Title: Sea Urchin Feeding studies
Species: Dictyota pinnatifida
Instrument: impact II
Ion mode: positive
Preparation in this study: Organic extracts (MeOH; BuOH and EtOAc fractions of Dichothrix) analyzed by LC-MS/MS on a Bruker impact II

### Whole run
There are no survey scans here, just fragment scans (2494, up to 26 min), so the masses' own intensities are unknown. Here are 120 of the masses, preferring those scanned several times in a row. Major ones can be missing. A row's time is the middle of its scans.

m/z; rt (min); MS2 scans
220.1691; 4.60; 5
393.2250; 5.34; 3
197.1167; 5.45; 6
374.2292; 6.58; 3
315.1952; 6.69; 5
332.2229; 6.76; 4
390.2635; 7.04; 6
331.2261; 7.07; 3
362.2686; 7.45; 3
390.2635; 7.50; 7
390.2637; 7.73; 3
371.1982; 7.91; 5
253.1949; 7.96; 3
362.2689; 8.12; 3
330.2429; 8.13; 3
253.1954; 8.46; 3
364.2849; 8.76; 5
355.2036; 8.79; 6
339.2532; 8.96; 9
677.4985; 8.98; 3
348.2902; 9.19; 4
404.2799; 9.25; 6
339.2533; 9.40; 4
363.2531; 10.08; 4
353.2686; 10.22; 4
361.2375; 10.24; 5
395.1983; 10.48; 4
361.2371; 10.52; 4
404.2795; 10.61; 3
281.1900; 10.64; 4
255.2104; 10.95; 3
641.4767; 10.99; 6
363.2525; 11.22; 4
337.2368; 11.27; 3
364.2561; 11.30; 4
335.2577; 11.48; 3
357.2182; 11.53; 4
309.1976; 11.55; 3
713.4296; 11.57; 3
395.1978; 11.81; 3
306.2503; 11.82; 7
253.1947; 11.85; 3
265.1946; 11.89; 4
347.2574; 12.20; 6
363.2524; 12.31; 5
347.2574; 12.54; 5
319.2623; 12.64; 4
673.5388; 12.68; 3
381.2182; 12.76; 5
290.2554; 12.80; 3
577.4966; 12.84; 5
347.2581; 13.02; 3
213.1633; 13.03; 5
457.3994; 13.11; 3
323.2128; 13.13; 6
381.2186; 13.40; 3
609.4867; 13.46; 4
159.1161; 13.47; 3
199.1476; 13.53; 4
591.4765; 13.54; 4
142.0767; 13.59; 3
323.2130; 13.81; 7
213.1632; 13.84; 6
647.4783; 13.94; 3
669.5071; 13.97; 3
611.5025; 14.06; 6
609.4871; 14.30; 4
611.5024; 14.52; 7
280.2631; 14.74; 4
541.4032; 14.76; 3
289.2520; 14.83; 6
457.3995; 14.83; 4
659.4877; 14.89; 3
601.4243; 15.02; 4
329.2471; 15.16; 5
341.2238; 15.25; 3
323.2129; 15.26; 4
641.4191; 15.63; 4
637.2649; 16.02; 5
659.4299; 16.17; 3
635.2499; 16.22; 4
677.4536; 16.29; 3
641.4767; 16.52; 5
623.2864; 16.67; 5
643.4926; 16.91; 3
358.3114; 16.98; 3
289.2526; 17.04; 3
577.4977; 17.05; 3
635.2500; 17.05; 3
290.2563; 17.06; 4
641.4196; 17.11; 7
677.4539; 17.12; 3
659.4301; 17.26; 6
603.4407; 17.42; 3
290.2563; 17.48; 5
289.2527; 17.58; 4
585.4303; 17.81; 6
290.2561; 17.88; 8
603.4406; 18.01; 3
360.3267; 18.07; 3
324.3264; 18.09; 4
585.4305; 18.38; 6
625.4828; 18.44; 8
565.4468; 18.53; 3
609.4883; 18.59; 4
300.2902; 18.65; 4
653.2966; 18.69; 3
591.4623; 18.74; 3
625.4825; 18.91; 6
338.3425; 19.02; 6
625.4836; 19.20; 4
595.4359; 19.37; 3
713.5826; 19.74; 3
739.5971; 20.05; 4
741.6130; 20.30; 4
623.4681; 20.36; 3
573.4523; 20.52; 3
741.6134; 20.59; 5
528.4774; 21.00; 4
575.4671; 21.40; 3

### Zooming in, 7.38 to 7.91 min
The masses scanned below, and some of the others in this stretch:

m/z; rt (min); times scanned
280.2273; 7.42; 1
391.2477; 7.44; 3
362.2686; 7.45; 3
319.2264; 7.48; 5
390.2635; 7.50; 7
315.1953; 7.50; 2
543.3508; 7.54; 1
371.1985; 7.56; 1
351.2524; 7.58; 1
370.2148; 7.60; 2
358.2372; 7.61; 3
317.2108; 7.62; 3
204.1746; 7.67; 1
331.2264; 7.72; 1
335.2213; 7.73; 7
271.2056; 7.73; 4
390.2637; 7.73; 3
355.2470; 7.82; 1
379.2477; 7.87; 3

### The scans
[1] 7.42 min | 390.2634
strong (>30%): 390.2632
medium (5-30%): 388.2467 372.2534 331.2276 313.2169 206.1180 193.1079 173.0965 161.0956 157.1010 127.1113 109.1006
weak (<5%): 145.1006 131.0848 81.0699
Ion C23H36NO4+, likely [M+H]+ of C23H35NO4; structure open. Confidence 0.87.
Annotated peaks: m/z 390.2632 C23H36NO4+ (precursor) | m/z 372.2534 C23H34NO3+ (H2O lost) | m/z 313.2169 C21H29O2+ (C2H7NO2 lost) | m/z 206.1180 C12H16NO2+ (C11H20O2 lost) | m/z 173.0965 C12H13O+ | m/z 161.0956 C11H13O+ | m/z 109.1006 C8H13+ | m/z 81.0699 C6H9+

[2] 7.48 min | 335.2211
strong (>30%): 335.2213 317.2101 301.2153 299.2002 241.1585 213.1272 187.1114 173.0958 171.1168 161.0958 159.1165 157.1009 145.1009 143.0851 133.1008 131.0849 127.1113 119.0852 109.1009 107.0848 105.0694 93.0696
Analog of Verrucarol (CC1=CC2OC3CC(O)C(C)(C2(CO)CC1)C31CO1); mass difference +68.0626, +C5H8. (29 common, 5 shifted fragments) Ion C20H31O4+, neutral C20H30O4. The formula is firmer than the structure.
Annotated peaks: m/z 335.2213 C20H31O4+ (precursor) | m/z 317.2101 C20H29O3+ (H2O lost) | m/z 299.2002 C20H27O2+ (2 H2O lost) | m/z 241.1585 C17H21O+ | m/z 187.1114 C13H15O+ (C7H16O3 lost) | m/z 173.0958 C12H13O+ (C8H18O3 lost) | m/z 161.0958 C11H13O+ (C9H18O3 lost) | m/z 119.0852 C9H11+ | m/z 109.1009 C8H13+ | m/z 107.0848 C8H11+ | m/z 105.0694 C8H9+ | m/z 93.0696 C7H9+

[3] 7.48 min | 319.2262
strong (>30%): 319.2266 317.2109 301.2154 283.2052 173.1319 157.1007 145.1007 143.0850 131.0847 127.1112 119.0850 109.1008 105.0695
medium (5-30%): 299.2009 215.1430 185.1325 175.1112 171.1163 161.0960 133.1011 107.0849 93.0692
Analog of 8-hydroxy-11-(hydroxymethyl)-1,5,11-trimethyltricyclo[6.2.1.02,6]undec-2-en-9-one (CC1CC=C2C1CC1(O)C(=O)CC2(C)C1(C)CO); mass difference +68.0626, +C5H8. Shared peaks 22, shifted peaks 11. That gives C20H30O3 ([M+H]+). The scaffold is a hypothesis.
Annotated peaks: m/z 319.2266 C20H31O3+ (precursor) | m/z 301.2154 C20H29O2+ (H2O lost) | m/z 283.2052 C20H27O+ (2 H2O lost) | m/z 215.1430 C15H19O+ (C5H12O2 lost) | m/z 175.1112 C12H15O+ (C8H16O2 lost) | m/z 161.0960 C11H13O+ (C9H18O2 lost) | m/z 119.0850 C9H11+ | m/z 109.1008 C8H13+ | m/z 107.0849 C8H11+ | m/z 105.0695 C8H9+ | m/z 93.0692 C7H9+

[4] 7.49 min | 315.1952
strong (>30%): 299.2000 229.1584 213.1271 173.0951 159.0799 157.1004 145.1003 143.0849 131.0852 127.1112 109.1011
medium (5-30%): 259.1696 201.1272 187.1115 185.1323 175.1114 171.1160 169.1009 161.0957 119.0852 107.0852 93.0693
Ion formula C20H27O3+; adduct and structure open. Confidence 1.00.
Annotated peaks: m/z 259.1696 C17H23O2+ (C3H4O lost) | m/z 229.1584 C16H21O+ (C4H6O2 lost) | m/z 213.1271 C15H17O+ (C5H10O2 lost) | m/z 201.1272 C14H17O+ (C6H10O2 lost) | m/z 187.1115 C13H15O+ (C7H12O2 lost) | m/z 175.1114 C12H15O+ (C8H12O2 lost) | m/z 173.0951 C12H13O+ (C8H14O2 lost) | m/z 161.0957 C11H13O+ (C9H14O2 lost) | m/z 159.0799 C11H11O+ (C9H16O2 lost) | m/z 119.0852 C9H11+ (C11H16O3 lost) | m/z 109.1011 C8H13+ | m/z 107.0852 C8H11+ | m/z 93.0693 C7H9+

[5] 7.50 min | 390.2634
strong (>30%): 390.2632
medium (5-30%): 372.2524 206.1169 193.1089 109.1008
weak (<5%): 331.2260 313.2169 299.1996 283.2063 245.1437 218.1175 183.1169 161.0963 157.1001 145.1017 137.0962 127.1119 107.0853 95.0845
Ion formula C23H36NO4+; adduct and structure open. Confidence 0.99.
Annotated peaks: m/z 390.2632 C23H36NO4+ (precursor) | m/z 372.2524 C23H34NO3+ (H2O lost) | m/z 331.2260 C21H31O3+ (C2H5NO lost) | m/z 313.2169 C21H29O2+ (C2H7NO2 lost) | m/z 299.1996 C20H27O2+ (C3H9NO2 lost) | m/z 283.2063 C20H27O+ (C3H9NO3 lost) | m/z 218.1175 C13H16NO2+ (C10H20O2 lost) | m/z 206.1169 C12H16NO2+ (C11H20O2 lost) | m/z 193.1089 C11H15NO2+• | m/z 161.0963 C11H13O+ | m/z 137.0962 C9H13O+ | m/z 109.1008 C8H13+ | m/z 107.0853 C8H11+ | m/z 95.0845 C7H11+

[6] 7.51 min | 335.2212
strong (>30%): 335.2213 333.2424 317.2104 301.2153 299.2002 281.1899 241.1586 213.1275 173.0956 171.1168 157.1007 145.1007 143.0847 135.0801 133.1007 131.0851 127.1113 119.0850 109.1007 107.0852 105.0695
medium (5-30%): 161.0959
Ion formula C20H31O4+; adduct and structure open. Confidence 0.99.
Annotated peaks: m/z 335.2213 C20H31O4+ (precursor) | m/z 317.2104 C20H29O3+ (H2O lost) | m/z 299.2002 C20H27O2+ (2 H2O lost) | m/z 281.1899 C20H25O+ (3 H2O lost) | m/z 241.1586 C17H21O+ | m/z 173.0956 C12H13O+ (C8H18O3 lost) | m/z 161.0959 C11H13O+ (C9H18O3 lost) | m/z 135.0801 C9H11O+ | m/z 119.0850 C9H11+ | m/z 109.1007 C8H13+ | m/z 107.0852 C8H11+ | m/z 105.0695 C8H9+

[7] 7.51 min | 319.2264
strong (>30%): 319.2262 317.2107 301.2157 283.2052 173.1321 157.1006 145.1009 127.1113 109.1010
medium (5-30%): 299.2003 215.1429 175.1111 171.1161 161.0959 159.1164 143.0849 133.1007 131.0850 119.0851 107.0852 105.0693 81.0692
Ion formula C20H31O3+; adduct and structure open. Confidence 0.99.
Annotated peaks: m/z 319.2262 C20H31O3+ (precursor) | m/z 301.2157 C20H29O2+ (H2O lost) | m/z 283.2052 C20H27O+ (2 H2O lost) | m/z 215.1429 C15H19O+ (C5H12O2 lost) | m/z 175.1111 C12H15O+ (C8H16O2 lost) | m/z 161.0959 C11H13O+ (C9H18O2 lost) | m/z 119.0851 C9H11+ | m/z 109.1010 C8H13+ | m/z 107.0852 C8H11+ | m/z 105.0693 C8H9+ | m/z 81.0692 C6H9+

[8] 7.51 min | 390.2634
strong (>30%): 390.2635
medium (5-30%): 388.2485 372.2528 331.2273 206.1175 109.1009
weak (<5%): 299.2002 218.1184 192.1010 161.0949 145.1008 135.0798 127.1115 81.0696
Ion C23H36NO4+, likely [M+H]+ of C23H35NO4; structure open. Confidence 0.86.
Annotated peaks: m/z 390.2635 C23H36NO4+ (precursor) | m/z 372.2528 C23H34NO3+ (H2O lost) | m/z 331.2273 C21H31O3+ (C2H5NO lost) | m/z 299.2002 C20H27O2+ (C3H9NO2 lost) | m/z 206.1175 C12H16NO2+ (C11H20O2 lost) | m/z 192.1010 C11H14NO2+ (C12H22O2 lost) | m/z 161.0949 C11H13O+ | m/z 135.0798 C9H11O+ | m/z 109.1009 C8H13+ | m/z 81.0696 C6H9+

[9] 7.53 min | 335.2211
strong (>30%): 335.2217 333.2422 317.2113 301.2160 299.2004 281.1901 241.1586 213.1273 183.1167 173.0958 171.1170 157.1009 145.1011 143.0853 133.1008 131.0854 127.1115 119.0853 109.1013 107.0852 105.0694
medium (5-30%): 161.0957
Ion formula C20H31O4+; adduct and structure open. Confidence 1.00.
Annotated peaks: m/z 335.2217 C20H31O4+ (precursor) | m/z 317.2113 C20H29O3+ (H2O lost) | m/z 299.2004 C20H27O2+ (2 H2O lost) | m/z 281.1901 C20H25O+ (3 H2O lost) | m/z 241.1586 C17H21O+ | m/z 173.0958 C12H13O+ (C8H18O3 lost) | m/z 161.0957 C11H13O+ (C9H18O3 lost) | m/z 119.0853 C9H11+ | m/z 109.1013 C8H13+ | m/z 107.0852 C8H11+ | m/z 105.0694 C8H9+

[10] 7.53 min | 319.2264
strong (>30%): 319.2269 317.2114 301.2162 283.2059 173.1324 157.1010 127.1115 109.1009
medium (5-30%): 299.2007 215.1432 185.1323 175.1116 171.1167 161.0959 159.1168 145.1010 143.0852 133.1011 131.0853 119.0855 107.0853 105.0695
Ion formula C20H31O3+; adduct and structure open. Confidence 1.00.
Annotated peaks: m/z 319.2269 C20H31O3+ (precursor) | m/z 301.2162 C20H29O2+ (H2O lost) | m/z 283.2059 C20H27O+ (2 H2O lost) | m/z 215.1432 C15H19O+ (C5H12O2 lost) | m/z 175.1116 C12H15O+ (C8H16O2 lost) | m/z 161.0959 C11H13O+ (C9H18O2 lost) | m/z 119.0855 C9H11+ | m/z 109.1009 C8H13+ | m/z 107.0853 C8H11+ | m/z 105.0695 C8H9+

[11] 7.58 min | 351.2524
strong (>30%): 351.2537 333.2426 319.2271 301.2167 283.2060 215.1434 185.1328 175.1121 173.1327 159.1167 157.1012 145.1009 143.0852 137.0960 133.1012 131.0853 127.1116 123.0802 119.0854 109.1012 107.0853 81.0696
Ion formula C21H35O4+; adduct and structure open. Confidence 0.99.
Annotated peaks: m/z 351.2537 C21H35O4+ (precursor) | m/z 333.2426 C21H33O3+ (H2O lost) | m/z 319.2271 C20H31O3+ (CH4O lost) | m/z 301.2167 C20H29O2+ | m/z 283.2060 C20H27O+ | m/z 175.1121 C12H15O+ (C9H20O3 lost) | m/z 137.0960 C9H13O+ | m/z 123.0802 C8H11O+ | m/z 119.0854 C9H11+ | m/z 109.1012 C8H13+ | m/z 107.0853 C8H11+ | m/z 81.0696 C6H9+

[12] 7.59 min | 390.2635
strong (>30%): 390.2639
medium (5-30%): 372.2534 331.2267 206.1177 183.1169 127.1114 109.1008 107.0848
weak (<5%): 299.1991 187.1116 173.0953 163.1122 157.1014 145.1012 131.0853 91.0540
Ion C23H36NO4+, likely [M+H]+ of C23H35NO4; structure open. Confidence 0.85.
Annotated peaks: m/z 390.2639 C23H36NO4+ (precursor) | m/z 372.2534 C23H34NO3+ (H2O lost) | m/z 331.2267 C21H31O3+ (C2H5NO lost) | m/z 299.1991 C20H27O2+ (C3H9NO2 lost) | m/z 206.1177 C12H16NO2+ (C11H20O2 lost) | m/z 187.1116 C13H15O+ | m/z 173.0953 C12H13O+ | m/z 163.1122 C11H15O+ | m/z 109.1008 C8H13+ | m/z 107.0848 C8H11+ | m/z 91.0540 C7H7+

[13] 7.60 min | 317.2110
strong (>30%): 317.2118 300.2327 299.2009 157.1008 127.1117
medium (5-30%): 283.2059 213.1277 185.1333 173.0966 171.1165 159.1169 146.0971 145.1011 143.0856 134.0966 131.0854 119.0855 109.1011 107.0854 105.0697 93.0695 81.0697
Ion formula C20H29O3+; adduct and structure open. Confidence 1.00.
Annotated peaks: m/z 317.2118 C20H29O3+ (precursor) | m/z 299.2009 C20H27O2+ (H2O lost) | m/z 213.1277 C15H17O+ (C5H12O2 lost) | m/z 173.0966 C12H13O+ (C8H16O2 lost) | m/z 119.0855 C9H11+ (C11H18O3 lost) | m/z 109.1011 C8H13+ | m/z 107.0854 C8H11+ | m/z 105.0697 C8H9+ | m/z 93.0695 C7H9+ | m/z 81.0697 C6H9+

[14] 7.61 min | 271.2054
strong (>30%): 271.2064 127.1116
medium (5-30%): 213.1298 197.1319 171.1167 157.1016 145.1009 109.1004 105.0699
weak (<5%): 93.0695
Ion formula C19H27O+; adduct and structure open. Confidence 0.98.
Annotated peaks: m/z 271.2064 C19H27O+ (precursor) | m/z 109.1004 C8H13+ (C11H14O lost) | m/z 105.0699 C8H9+ (C11H18O lost) | m/z 93.0695 C7H9+ (C12H18O lost)

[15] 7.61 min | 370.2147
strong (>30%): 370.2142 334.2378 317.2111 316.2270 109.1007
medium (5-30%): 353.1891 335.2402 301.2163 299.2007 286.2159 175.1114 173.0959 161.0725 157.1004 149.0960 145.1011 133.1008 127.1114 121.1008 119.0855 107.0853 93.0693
Losses from the precursor: NH3 to 353.1891, HCl to 334.2378. Low-mass fragments fit 149.0960 C10H13O+, 119.0855 C9H11+, 109.1007 C8H13+, 107.0853 C8H11+, 93.0693 C7H9+.

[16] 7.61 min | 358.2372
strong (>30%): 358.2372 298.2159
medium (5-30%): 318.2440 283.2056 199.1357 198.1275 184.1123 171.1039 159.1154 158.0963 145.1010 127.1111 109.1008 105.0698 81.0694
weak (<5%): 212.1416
Tentative composition C22H32NO3+. Confidence 0.89.
Annotated peaks: m/z 358.2372 C22H32NO3+ (precursor) | m/z 298.2159 C20H28NO+ (C2H4O2 lost) | m/z 283.2056 C20H27O+ (C2H5NO2 lost) | m/z 198.1275 C14H16N+ (C8H16O3 lost) | m/z 184.1123 C13H14N+ (C9H18O3 lost) | m/z 171.1039 C12H13N+• | m/z 158.0963 C11H12N+ | m/z 109.1008 C8H13+ | m/z 105.0698 C8H9+ | m/z 81.0694 C6H9+

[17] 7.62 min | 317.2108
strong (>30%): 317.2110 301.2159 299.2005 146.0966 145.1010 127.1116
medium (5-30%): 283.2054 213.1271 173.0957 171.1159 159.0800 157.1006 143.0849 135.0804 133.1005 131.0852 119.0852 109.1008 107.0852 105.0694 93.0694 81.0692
Ion formula C20H29O3+; adduct and structure open. Confidence 1.00.
Annotated peaks: m/z 317.2110 C20H29O3+ (precursor) | m/z 299.2005 C20H27O2+ (H2O lost) | m/z 213.1271 C15H17O+ (C5H12O2 lost) | m/z 173.0957 C12H13O+ (C8H16O2 lost) | m/z 159.0800 C11H11O+ (C9H18O2 lost) | m/z 135.0804 C9H11O+ (C11H18O2 lost) | m/z 119.0852 C9H11+ (C11H18O3 lost) | m/z 109.1008 C8H13+ | m/z 107.0852 C8H11+ | m/z 105.0694 C8H9+ | m/z 93.0694 C7H9+ | m/z 81.0692 C6H9+

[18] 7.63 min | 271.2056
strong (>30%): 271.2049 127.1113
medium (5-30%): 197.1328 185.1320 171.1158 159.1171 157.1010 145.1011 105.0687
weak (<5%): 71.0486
Ion formula C19H27O+; adduct and structure open. Confidence 0.98.
Annotated peaks: m/z 271.2049 C19H27O+ (precursor) | m/z 105.0687 C8H9+ (C11H18O lost) | m/z 71.0486 C4H7O+

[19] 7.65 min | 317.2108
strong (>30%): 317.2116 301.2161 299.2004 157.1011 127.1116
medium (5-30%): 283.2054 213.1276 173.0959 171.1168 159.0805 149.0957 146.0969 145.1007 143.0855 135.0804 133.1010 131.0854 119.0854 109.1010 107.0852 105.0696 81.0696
Ion formula C20H29O3+; adduct and structure open. Confidence 0.99.
Annotated peaks: m/z 317.2116 C20H29O3+ (precursor) | m/z 299.2004 C20H27O2+ (H2O lost) | m/z 213.1276 C15H17O+ (C5H12O2 lost) | m/z 173.0959 C12H13O+ (C8H16O2 lost) | m/z 159.0805 C11H11O+ (C9H18O2 lost) | m/z 149.0957 C10H13O+ (C10H16O2 lost) | m/z 135.0804 C9H11O+ (C11H18O2 lost) | m/z 119.0854 C9H11+ (C11H18O3 lost) | m/z 109.1010 C8H13+ | m/z 107.0852 C8H11+ | m/z 105.0696 C8H9+ | m/z 81.0696 C6H9+

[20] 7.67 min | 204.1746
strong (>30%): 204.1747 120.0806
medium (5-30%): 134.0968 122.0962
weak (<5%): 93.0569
Ion formula C14H22N+; adduct and structure open. Confidence 0.98.
Annotated peaks: m/z 204.1747 C14H22N+ (precursor) | m/z 134.0968 C9H12N+ (C5H10 lost) | m/z 122.0962 C8H12N+ (C6H10 lost) | m/z 120.0806 C8H10N+ (C6H12 lost)

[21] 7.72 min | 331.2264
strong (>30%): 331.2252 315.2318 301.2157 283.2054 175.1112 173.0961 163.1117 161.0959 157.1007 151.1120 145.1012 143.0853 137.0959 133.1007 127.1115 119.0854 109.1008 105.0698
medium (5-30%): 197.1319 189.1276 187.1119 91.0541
Ion formula C21H31O3+; adduct and structure open. Confidence 0.99.
Annotated peaks: m/z 331.2252 C21H31O3+ (precursor) | m/z 301.2157 C20H29O2+ (CH2O lost) | m/z 283.2054 C20H27O+ (CH4O2 lost) | m/z 189.1276 C13H17O+ (C8H14O2 lost) | m/z 187.1119 C13H15O+ (C8H16O2 lost) | m/z 175.1112 C12H15O+ (C9H16O2 lost) | m/z 173.0961 C12H13O+ (C9H18O2 lost) | m/z 163.1117 C11H15O+ (C10H16O2 lost) | m/z 161.0959 C11H13O+ (C10H18O2 lost) | m/z 151.1120 C10H15O+ (C11H16O2 lost) | m/z 137.0959 C9H13O+ (C12H18O2 lost) | m/z 119.0854 C9H11+ | m/z 109.1008 C8H13+ | m/z 105.0698 C8H9+ | m/z 91.0541 C7H7+

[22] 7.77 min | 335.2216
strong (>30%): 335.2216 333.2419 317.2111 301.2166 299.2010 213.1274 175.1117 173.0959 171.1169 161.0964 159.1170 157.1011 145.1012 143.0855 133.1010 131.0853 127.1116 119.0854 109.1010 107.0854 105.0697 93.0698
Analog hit: Verrucarol | CC1=CC2OC3CC(O)C(C)(C2(CO)CC1)C31CO1 | [M+H]+ | delta +68.0626 | +C5H8. 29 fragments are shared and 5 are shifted. Likely C20H30O4, observed as [M+H]+. The formula is firmer than the structure.
Annotated peaks: m/z 335.2216 C20H31O4+ (precursor) | m/z 317.2111 C20H29O3+ (H2O lost) | m/z 299.2010 C20H27O2+ (2 H2O lost) | m/z 175.1117 C12H15O+ (C8H16O3 lost) | m/z 173.0959 C12H13O+ (C8H18O3 lost) | m/z 161.0964 C11H13O+ (C9H18O3 lost) | m/z 119.0854 C9H11+ | m/z 109.1010 C8H13+ | m/z 107.0854 C8H11+ | m/z 105.0697 C8H9+ | m/z 93.0698 C7H9+

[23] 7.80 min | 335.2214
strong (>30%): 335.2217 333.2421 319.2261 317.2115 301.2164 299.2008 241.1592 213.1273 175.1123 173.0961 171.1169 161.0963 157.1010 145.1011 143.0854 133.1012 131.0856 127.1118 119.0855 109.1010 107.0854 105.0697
Ion formula C20H31O4+; adduct and structure open. Confidence 0.99.
Annotated peaks: m/z 335.2217 C20H31O4+ (precursor) | m/z 317.2115 C20H29O3+ (H2O lost) | m/z 299.2008 C20H27O2+ (2 H2O lost) | m/z 241.1592 C17H21O+ | m/z 173.0961 C12H13O+ (C8H18O3 lost) | m/z 161.0963 C11H13O+ (C9H18O3 lost) | m/z 119.0855 C9H11+ | m/z 109.1010 C8H13+ | m/z 107.0854 C8H11+ | m/z 105.0697 C8H9+

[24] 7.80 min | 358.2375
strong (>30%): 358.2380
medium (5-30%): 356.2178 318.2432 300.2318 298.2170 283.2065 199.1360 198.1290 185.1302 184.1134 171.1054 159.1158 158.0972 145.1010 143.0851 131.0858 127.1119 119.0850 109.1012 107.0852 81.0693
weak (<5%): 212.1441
Tentative composition C22H32NO3+. Confidence 0.89.
Annotated peaks: m/z 358.2380 C22H32NO3+ (precursor) | m/z 300.2318 C20H30NO+ (C2H2O2 lost) | m/z 298.2170 C20H28NO+ (C2H4O2 lost) | m/z 119.0850 C9H11+ | m/z 109.1012 C8H13+ | m/z 107.0852 C8H11+ | m/z 81.0693 C6H9+

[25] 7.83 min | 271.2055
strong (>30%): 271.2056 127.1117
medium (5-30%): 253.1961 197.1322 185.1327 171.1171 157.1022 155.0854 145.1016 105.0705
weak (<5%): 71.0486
Ion formula C19H27O+; adduct and structure open. Confidence 0.98.
Annotated peaks: m/z 271.2056 C19H27O+ (precursor) | m/z 155.0854 C12H11+ (C7H16O lost) | m/z 105.0705 C8H9+ (C11H18O lost) | m/z 71.0486 C4H7O+

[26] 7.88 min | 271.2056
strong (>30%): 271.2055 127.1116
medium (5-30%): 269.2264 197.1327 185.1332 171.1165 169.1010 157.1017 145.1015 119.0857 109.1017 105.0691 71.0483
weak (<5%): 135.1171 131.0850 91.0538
Ion formula C19H27O+; adduct and structure open. Confidence 0.98.
Annotated peaks: m/z 271.2055 C19H27O+ (precursor) | m/z 135.1171 C10H15+ (C9H12O lost) | m/z 119.0857 C9H11+ (C10H16O lost) | m/z 109.1017 C8H13+ (C11H14O lost) | m/z 105.0691 C8H9+ (C11H18O lost) | m/z 71.0483 C4H7O+

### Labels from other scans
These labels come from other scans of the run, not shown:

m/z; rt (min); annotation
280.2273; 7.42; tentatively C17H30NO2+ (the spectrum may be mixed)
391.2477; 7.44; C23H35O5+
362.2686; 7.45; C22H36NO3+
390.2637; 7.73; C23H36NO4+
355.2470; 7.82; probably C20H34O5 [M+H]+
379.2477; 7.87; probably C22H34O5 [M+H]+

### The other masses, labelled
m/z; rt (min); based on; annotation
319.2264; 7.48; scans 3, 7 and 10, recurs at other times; probably C20H30O3 [M+H]+ (perhaps background, or a peak's tail)
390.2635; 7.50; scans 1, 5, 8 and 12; probably C23H35NO4 [M+H]+
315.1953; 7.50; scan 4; C20H27O3+
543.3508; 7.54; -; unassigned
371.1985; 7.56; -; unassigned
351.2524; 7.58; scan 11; C21H35O4+
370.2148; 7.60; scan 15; unassigned
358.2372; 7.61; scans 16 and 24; tentatively C22H32NO3+
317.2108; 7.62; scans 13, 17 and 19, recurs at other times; C20H29O3+ (perhaps background, or a peak's tail)
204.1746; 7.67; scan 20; C14H22N+
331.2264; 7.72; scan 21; C21H31O3+
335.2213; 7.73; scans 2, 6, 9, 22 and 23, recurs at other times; probably C20H30O4 [M+H]+ (perhaps background, or a peak's tail)
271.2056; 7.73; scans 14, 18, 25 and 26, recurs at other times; C19H27O+ (perhaps background, or a peak's tail)